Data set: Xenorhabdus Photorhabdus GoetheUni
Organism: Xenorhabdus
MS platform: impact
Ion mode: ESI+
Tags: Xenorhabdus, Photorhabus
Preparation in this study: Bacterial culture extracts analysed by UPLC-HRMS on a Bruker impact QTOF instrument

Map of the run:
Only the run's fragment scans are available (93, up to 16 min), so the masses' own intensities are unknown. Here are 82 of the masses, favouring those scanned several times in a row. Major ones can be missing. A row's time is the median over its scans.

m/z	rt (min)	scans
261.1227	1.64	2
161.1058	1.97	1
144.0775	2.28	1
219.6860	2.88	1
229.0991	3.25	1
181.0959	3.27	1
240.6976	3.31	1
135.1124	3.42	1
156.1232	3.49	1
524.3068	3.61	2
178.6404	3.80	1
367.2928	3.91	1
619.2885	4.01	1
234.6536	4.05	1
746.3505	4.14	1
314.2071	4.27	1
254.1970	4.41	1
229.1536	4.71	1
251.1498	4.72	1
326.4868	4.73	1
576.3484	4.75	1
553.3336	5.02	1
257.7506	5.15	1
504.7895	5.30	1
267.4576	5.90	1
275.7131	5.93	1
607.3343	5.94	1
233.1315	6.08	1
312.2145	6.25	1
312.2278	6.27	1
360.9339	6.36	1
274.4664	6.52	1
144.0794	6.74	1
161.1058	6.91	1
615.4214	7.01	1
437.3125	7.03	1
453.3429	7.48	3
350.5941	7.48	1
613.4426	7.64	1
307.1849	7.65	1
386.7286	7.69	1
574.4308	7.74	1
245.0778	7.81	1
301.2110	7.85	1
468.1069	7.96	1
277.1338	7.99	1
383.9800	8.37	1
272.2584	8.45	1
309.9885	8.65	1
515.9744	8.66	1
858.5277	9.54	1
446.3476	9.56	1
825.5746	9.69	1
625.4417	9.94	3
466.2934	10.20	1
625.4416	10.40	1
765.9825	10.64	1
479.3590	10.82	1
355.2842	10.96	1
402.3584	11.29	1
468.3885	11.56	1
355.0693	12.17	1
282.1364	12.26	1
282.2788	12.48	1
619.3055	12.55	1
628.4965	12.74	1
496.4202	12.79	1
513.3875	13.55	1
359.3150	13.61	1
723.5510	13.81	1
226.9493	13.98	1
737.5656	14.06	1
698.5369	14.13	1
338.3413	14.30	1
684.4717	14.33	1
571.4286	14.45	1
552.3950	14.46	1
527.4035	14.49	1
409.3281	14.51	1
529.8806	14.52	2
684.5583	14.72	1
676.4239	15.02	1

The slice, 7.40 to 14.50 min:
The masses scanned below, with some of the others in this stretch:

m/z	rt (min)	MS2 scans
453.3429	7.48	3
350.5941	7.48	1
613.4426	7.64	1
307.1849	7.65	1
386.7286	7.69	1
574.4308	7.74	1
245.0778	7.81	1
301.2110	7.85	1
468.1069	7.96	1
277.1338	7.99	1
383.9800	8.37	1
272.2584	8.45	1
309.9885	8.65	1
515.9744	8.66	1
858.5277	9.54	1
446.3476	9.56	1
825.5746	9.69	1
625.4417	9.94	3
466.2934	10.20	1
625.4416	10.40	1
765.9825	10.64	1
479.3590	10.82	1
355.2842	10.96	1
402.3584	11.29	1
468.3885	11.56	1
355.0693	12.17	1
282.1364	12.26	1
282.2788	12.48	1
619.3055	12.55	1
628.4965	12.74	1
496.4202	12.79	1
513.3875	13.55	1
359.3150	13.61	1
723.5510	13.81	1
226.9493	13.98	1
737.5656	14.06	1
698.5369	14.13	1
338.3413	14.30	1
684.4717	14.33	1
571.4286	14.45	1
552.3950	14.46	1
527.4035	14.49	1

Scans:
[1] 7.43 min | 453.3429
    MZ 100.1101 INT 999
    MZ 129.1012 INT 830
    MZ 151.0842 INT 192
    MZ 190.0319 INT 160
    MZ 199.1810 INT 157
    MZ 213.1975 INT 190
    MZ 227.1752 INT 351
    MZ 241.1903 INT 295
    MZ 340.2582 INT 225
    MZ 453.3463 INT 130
Tentative composition C24H45N4O4+. This spectrum alone may not be enough to confirm it. Estimated probability 0.54.
Candidates for C24H44N4O4 [M+H]+, with the chance of each: O=C1CCCCCNC(=O)CCCCCNC(=O)CCCCCNC(=O)CCCCCN1 (0.12); other (0.88)
Peak assignments: 100.1101 = C6H14N+; 129.1012 = C6H13N2O+; 151.0842 = C8H11N2O+

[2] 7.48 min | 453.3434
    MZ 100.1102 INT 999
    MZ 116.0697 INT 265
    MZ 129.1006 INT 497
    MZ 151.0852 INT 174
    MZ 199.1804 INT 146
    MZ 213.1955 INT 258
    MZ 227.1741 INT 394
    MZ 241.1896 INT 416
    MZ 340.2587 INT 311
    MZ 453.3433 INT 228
Fragments with one fitting formula: 116.0697 C5H10NO2+, 100.1102 C6H14N+. No formula scored well. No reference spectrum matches.

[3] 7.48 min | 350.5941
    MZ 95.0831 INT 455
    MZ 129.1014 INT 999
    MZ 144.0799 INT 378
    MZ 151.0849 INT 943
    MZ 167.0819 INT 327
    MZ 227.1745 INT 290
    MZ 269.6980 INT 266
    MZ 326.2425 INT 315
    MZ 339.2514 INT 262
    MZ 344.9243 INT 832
Fragments with one fitting formula: 144.0799 C10H10N+. No formula scored well. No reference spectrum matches.

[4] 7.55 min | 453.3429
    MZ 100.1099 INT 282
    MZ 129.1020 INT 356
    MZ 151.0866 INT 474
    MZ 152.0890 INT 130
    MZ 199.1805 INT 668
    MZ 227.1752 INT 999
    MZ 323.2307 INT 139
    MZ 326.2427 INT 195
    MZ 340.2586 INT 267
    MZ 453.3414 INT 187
The ion at 227.1752 would be the monomer if this is a proton-bound dimer. Fragments with one fitting formula: 100.1099 C6H14N+. Tentative formulas, best first: C29H45N2O2+, score 0.11; C24H45N4O4+, score 0.09. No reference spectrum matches.

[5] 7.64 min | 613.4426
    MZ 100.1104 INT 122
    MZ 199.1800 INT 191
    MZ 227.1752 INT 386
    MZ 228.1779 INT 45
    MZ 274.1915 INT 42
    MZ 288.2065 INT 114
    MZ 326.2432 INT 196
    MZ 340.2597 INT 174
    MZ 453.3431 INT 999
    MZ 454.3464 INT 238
Likely formula C34H56N6O4 ([M+H]+, ion C34H57N6O4+). This scan alone may not settle the call. Estimated probability 0.89.
Candidates for C34H56N6O4 [M+H]+, with the chance of each: CC(C)C(NC(=O)C(C(C)C)N(C)C)C(=O)N(C)C(C(=O)N(C)C(C(=O)NCCc1c[nH]c2ccccc12)C(C)C)C(C)C (in silico) (0.12); other (0.88)
Peak assignments: 100.1104 = C6H14N+; 199.1800 = C11H23N2O+; 274.1915 = C16H24N3O+; 288.2065 = C17H26N3O+

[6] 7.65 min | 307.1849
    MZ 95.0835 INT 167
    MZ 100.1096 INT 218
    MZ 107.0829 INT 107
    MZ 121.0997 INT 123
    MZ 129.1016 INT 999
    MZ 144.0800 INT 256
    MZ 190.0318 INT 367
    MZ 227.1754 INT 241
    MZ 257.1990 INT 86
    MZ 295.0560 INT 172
Fragments with one fitting formula: 144.0800 C10H10N+, 100.1096 C6H14N+. No formula scored well. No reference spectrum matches.

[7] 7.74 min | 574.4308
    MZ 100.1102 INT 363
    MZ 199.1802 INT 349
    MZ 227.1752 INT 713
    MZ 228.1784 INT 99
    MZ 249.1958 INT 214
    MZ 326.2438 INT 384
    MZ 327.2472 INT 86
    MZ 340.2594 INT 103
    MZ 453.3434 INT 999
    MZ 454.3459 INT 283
Likely formula C32H55N5O4 ([M+H]+, ion C32H56N5O4+). This scan alone may not settle the call. Estimated probability 0.88.
Candidates for C32H55N5O4 [M+H]+, with the chance of each: CNC(C(=O)NC(C(=O)N(C)C(C(=O)N(C)C(CC(C)C)C(=O)NCCc1ccccc1)C(C)C)C(C)C)C(C)C (in silico) (0.09); Rhabdopeptide 1, CNC(CC(C)C)C(=O)N(C)C(C(=O)NC(C(=O)N(C)C(C(=O)NCCc1ccccc1)C(C)C)C(C)C)C(C)C (0.08); CCC(C)C(C(=O)NCCc1ccccc1)N(C)C(=O)C(C(C)C)N(C)C(=O)C(NC(=O)C(NC)C(C)C)C(C)C (in silico) (0.03); CNC(CC(C)C)C(=O)NC(C(=O)N(C)C(C(=O)N(C)C(C(=O)NCCc1ccccc1)C(C)C)C(C)C)C(C)C (0.03); other (0.77)
Peak assignments: 100.1102 = C6H14N+; 199.1802 = C11H23N2O+; 249.1958 = C15H25N2O+

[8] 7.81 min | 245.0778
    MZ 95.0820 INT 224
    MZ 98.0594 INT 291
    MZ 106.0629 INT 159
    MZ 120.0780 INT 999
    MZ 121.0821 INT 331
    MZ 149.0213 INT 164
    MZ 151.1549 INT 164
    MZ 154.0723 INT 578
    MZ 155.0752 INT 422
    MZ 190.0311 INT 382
Tentative composition C12H14NaO4+. Some main peaks are unassigned, so the spectrum may be mixed.

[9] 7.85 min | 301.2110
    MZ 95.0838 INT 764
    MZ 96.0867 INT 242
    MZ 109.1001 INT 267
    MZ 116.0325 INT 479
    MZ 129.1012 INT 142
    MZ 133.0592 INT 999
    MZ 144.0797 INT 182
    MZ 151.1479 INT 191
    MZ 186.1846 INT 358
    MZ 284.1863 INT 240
Likely formula C15H28N2O4 ([M+H]+, ion C15H29N2O4+). Estimated probability 0.99.
Peak assignments: 95.0838 = C7H11+; 109.1001 = C8H13+; 116.0325 = C4H6NO3+; 129.1012 = C6H13N2O+; 133.0592 = C4H9N2O3+; 144.0797 = C10H10N+; 151.1479 = C11H19+; 186.1846 = C11H24NO+

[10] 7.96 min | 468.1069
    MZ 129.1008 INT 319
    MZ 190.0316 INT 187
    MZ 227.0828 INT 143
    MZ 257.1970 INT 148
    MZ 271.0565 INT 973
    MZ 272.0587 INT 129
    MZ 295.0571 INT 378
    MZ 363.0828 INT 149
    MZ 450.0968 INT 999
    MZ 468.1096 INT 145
Tentative composition C20H26N3O4S3+. Estimated probability 0.68.
Candidates for C20H25N3O4S3 [M+H]+, with the chance of each: COC(=O)C1(C)CSC(CC(O)C2CSC(C3CSC(c4ccccc4O)=N3)N2)=N1 (in silico) (0.11); other (0.89)
Peak assignments: 129.1008 = C6H13N2O+; 257.1970 = C17H25N2+; 450.0968 = C20H24N3O3S3+

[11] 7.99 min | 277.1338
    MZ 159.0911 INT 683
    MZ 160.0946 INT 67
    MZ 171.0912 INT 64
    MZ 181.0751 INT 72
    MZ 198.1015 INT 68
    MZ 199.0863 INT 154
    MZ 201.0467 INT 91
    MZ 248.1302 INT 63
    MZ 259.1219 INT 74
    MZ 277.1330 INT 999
Tentative composition C18H17N2O+. Estimated probability 0.76.
Peak assignments: 159.0911 = C10H11N2+; 171.0912 = C11H11N2+; 181.0751 = C12H9N2+; 199.0863 = C12H11N2O+; 259.1219 = C18H15N2+; 277.1330 = C18H17N2O+ precursor

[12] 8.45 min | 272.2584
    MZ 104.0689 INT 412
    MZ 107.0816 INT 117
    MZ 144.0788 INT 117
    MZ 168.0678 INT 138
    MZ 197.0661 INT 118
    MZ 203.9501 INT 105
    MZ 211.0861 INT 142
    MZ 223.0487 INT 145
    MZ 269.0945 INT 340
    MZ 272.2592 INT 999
Tentative composition C16H34NO2+.

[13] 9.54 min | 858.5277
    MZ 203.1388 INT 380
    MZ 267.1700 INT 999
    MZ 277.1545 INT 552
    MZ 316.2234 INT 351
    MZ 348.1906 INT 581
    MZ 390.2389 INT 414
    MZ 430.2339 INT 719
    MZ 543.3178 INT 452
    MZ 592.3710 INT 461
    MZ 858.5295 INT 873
Tentatively Taxlllaid B, CC(C)CCCC(=O)NC1C(=O)NC(C)C(=O)NC(Cc2ccc(O)cc2)C(=O)NC(CC(C)C)C(=O)NC(CC(C)C)C(=O)NC(CC(C)C)C(=O)NC(C)C(=O)OC1C or a related isomer (C44H71N7O10, [M+H]+). Estimated probability 0.66.

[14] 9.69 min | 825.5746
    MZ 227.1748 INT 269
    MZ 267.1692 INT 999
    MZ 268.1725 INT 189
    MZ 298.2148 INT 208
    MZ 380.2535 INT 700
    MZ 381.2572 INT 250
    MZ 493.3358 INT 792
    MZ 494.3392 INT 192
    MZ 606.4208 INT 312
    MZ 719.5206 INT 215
Likely formula C41H73N7O9 ([M+NH4]+, ion C41H77N8O9+). Estimated probability 0.80.

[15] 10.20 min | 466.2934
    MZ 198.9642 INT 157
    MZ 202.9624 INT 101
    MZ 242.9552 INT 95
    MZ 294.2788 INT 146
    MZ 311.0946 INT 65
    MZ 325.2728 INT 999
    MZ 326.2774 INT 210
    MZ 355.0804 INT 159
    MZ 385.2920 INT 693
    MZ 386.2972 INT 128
lysophosphatidylethanolamine; LPE 17:1; C22H44NO7P; [M+H]+.
Peak assignments: 294.2788 = C19H36NO+; 325.2728 = C20H37O3+

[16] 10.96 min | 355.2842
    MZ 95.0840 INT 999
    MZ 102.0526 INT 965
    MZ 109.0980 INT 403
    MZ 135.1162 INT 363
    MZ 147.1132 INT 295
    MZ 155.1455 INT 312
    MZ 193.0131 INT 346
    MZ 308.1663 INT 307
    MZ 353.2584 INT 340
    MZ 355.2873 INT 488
Tentative composition C21H39O4+. This scan alone may not settle the call. Some main peaks are unassigned, so the spectrum may be mixed.

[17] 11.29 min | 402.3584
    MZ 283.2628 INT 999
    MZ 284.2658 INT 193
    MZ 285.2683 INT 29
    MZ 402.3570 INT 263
Likely 2-hexadecanoyloxyethyl-bis(2-hydroxyethyl)-methylazanium, CCCCCCCCCCCCCCCC(=O)OCC[N+](C)(CCO)CCO or a close isomer (C23H48NO4, [M]+). Estimated probability 0.70.
Peak assignments: 283.2628 = C18H35O2+; 402.3570 = C23H48NO4+ precursor

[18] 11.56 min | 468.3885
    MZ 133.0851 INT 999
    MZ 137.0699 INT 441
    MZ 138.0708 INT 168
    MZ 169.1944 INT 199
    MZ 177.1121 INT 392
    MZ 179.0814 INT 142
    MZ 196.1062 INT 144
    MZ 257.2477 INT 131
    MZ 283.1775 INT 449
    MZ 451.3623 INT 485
Tentative composition C24H54NO7+. Estimated probability 0.62.
Candidates for C24H50O7 [M+NH4]+, with the chance of each: Hexaethylene glycol monododecyl ether, CCCCCCCCCCCCOCCOCCOCCOCCOCCOCCO (0.39); other (0.61)
Peak assignments: 169.1944 = C12H25+; 257.2477 = C16H33O2+; 451.3623 = C24H51O7+

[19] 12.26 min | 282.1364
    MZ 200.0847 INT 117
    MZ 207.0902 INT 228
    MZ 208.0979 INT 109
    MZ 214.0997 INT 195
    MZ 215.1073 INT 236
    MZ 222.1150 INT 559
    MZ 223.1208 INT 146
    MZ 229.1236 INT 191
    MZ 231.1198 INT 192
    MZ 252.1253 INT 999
Losses from the precursor: CH2O to 252.1253, C2H4O2 to 222.1150. Tentative formulas, best first: C11H24NO5S+, score 0.11. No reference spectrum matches.

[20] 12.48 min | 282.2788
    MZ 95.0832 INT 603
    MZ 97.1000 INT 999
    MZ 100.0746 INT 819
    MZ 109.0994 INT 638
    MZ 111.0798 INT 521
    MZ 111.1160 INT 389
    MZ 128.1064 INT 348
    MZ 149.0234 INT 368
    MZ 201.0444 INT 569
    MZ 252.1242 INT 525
Tentative composition C18H36NO+. Estimated probability 0.55.
Peak assignments: 95.0832 = C7H11+; 97.1000 = C7H13+; 100.0746 = C5H10NO+; 109.0994 = C8H13+; 111.0798 = C7H11O+; 111.1160 = C8H15+; 128.1064 = C7H14NO+

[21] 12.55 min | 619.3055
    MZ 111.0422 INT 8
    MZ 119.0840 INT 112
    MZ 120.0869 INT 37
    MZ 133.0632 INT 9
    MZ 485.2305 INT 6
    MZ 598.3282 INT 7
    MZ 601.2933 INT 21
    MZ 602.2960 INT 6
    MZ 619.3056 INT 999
Losses from the precursor: H2O to 601.2933. Tentative formulas, best first: C28H47N2O13+, score 0.16. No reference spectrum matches.

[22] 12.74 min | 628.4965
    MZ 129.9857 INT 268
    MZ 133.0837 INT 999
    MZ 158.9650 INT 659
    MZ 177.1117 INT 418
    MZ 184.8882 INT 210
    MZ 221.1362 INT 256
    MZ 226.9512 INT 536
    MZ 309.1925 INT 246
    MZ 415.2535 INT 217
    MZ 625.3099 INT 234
Tentative composition C32H70NO10+. Some main peaks are unassigned, so the spectrum may be mixed.

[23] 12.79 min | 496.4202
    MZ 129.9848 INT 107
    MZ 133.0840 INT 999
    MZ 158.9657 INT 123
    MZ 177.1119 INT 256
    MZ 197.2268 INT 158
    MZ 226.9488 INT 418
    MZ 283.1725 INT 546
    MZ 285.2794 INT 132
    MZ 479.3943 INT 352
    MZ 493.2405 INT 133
Likely formula C26H54O7 ([M+NH4]+, ion C26H58NO7+). Estimated probability 0.74.
Candidates for C26H54O7 [M+NH4]+, with the chance of each: 3,6,9,12,15,18-Hexaoxadotriacontan-1-ol, CCCCCCCCCCCCCCOCCOCCOCCOCCOCCOCCO (0.39); other (0.61)
Peak assignments: 283.1725 = C12H27O7+; 479.3943 = C26H55O7+

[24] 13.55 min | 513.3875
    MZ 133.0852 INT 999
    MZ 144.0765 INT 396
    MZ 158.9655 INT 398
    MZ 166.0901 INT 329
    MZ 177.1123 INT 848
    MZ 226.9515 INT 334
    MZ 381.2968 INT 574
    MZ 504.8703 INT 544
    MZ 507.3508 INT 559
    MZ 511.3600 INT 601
No formula scored well. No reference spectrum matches.

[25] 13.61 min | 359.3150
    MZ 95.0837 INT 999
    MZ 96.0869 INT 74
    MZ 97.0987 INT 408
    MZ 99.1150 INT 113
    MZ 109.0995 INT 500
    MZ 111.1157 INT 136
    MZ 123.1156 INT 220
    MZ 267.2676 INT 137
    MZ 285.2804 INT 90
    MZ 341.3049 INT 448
Lipid MG 18:0 (C21H42O4, [M+H]+); chains and positions are not fixed. Estimated probability 0.90.
Peak assignments: 95.0837 = C7H11+; 97.0987 = C7H13+; 99.1150 = C7H15+; 109.0995 = C8H13+; 111.1157 = C8H15+; 123.1156 = C9H15+; 267.2676 = C18H35O+; 341.3049 = C21H41O3+

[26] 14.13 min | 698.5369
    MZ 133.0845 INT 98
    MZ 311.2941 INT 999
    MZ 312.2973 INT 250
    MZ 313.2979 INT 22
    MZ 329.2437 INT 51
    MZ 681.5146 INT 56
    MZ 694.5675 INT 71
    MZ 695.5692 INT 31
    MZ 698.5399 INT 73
Tentatively CCCCCCCCCCCCCCCCCC(=O)OCCOCCOCCOCCOCCOCCOCCOCCOCCO or a related isomer (C36H72O11, [M+NH4]+). Estimated probability 0.68.
Peak assignments: 133.0845 = C6H13O3+; 311.2941 = C20H39O2+; 329.2437 = C22H33O2+; 681.5146 = C36H73O11+; 698.5399 = C36H76NO11+ precursor

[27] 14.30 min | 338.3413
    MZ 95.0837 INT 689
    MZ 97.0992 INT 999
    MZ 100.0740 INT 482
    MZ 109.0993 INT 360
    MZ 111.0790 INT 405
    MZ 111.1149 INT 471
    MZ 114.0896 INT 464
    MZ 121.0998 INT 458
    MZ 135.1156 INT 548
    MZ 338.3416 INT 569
Tentative: FA 22:1 amide (C22H43NO, [M+H]+).
Peak assignments: 95.0837 = C7H11+; 97.0992 = C7H13+; 100.0740 = C5H10NO+; 109.0993 = C8H13+; 111.1149 = C8H15+; 114.0896 = C6H12NO+; 121.0998 = C9H13+; 135.1156 = C10H15+; 338.3416 = C22H44NO+ precursor

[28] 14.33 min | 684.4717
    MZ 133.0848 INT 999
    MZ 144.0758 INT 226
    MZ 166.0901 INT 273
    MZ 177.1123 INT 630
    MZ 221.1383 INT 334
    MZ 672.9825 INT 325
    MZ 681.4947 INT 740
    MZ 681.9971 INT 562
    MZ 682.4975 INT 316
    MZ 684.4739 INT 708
No formula scored well. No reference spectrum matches.

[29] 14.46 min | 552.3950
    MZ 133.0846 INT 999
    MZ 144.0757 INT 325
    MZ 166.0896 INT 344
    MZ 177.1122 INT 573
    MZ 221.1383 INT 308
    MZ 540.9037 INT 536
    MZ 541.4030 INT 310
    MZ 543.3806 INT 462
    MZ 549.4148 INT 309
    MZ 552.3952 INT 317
No formula scored well. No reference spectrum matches.

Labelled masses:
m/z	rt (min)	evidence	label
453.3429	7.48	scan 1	tentatively C24H45N4O4+
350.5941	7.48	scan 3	unassigned
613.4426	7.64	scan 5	probably C34H56N6O4 [M+H]+
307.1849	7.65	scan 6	unassigned
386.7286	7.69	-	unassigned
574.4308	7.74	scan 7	probably C32H55N5O4 [M+H]+
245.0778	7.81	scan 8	tentatively C12H14NaO4+ (the spectrum may be mixed)
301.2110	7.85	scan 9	probably C15H28N2O4 [M+H]+
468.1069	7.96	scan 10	tentatively C20H26N3O4S3+
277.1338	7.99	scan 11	tentatively C18H17N2O+
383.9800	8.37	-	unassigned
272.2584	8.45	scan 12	tentatively C16H34NO2+
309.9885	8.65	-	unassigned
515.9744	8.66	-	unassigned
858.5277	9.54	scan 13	tentatively Taxlllaid B or an isomer, C44H71N7O10 [M+H]+
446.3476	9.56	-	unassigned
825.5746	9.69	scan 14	probably C41H73N7O9 [M+NH4]+
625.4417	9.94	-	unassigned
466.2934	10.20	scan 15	LPE 17:1, C22H44NO7P [M+H]+
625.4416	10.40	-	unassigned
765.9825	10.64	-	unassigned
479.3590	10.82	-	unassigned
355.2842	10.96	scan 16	tentatively C21H39O4+ (the spectrum may be mixed)
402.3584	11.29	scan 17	likely 2-hexadecanoyloxyethyl-bis(2-hydroxyethyl)-methylazanium or an isomer, C23H48NO4 [M]+, usually a lab contaminant
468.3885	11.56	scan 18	tentatively C24H54NO7+
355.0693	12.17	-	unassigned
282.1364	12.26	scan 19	unassigned
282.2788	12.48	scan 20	tentatively C18H36NO+
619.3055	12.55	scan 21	unassigned
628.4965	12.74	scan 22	tentatively C32H70NO10+ (the spectrum may be mixed)
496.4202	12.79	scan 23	probably C26H54O7 [M+NH4]+
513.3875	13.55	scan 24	unassigned
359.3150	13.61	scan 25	MG 18:0, C21H42O4 [M+H]+
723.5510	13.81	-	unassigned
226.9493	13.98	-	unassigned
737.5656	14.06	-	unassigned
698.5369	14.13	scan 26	tentatively CCCCCCCCCCCCCCCCCC(=O)OCCOCCOCCOCCOCCOCCOCCOCCOCCO or an isomer, C36H72O11 [M+NH4]+, usually a lab contaminant
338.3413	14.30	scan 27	tentatively FA 22:1 amide or an isomer, C22H43NO [M+H]+, usually a lab contaminant
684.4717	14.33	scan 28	unassigned
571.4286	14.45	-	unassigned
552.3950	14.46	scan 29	unassigned
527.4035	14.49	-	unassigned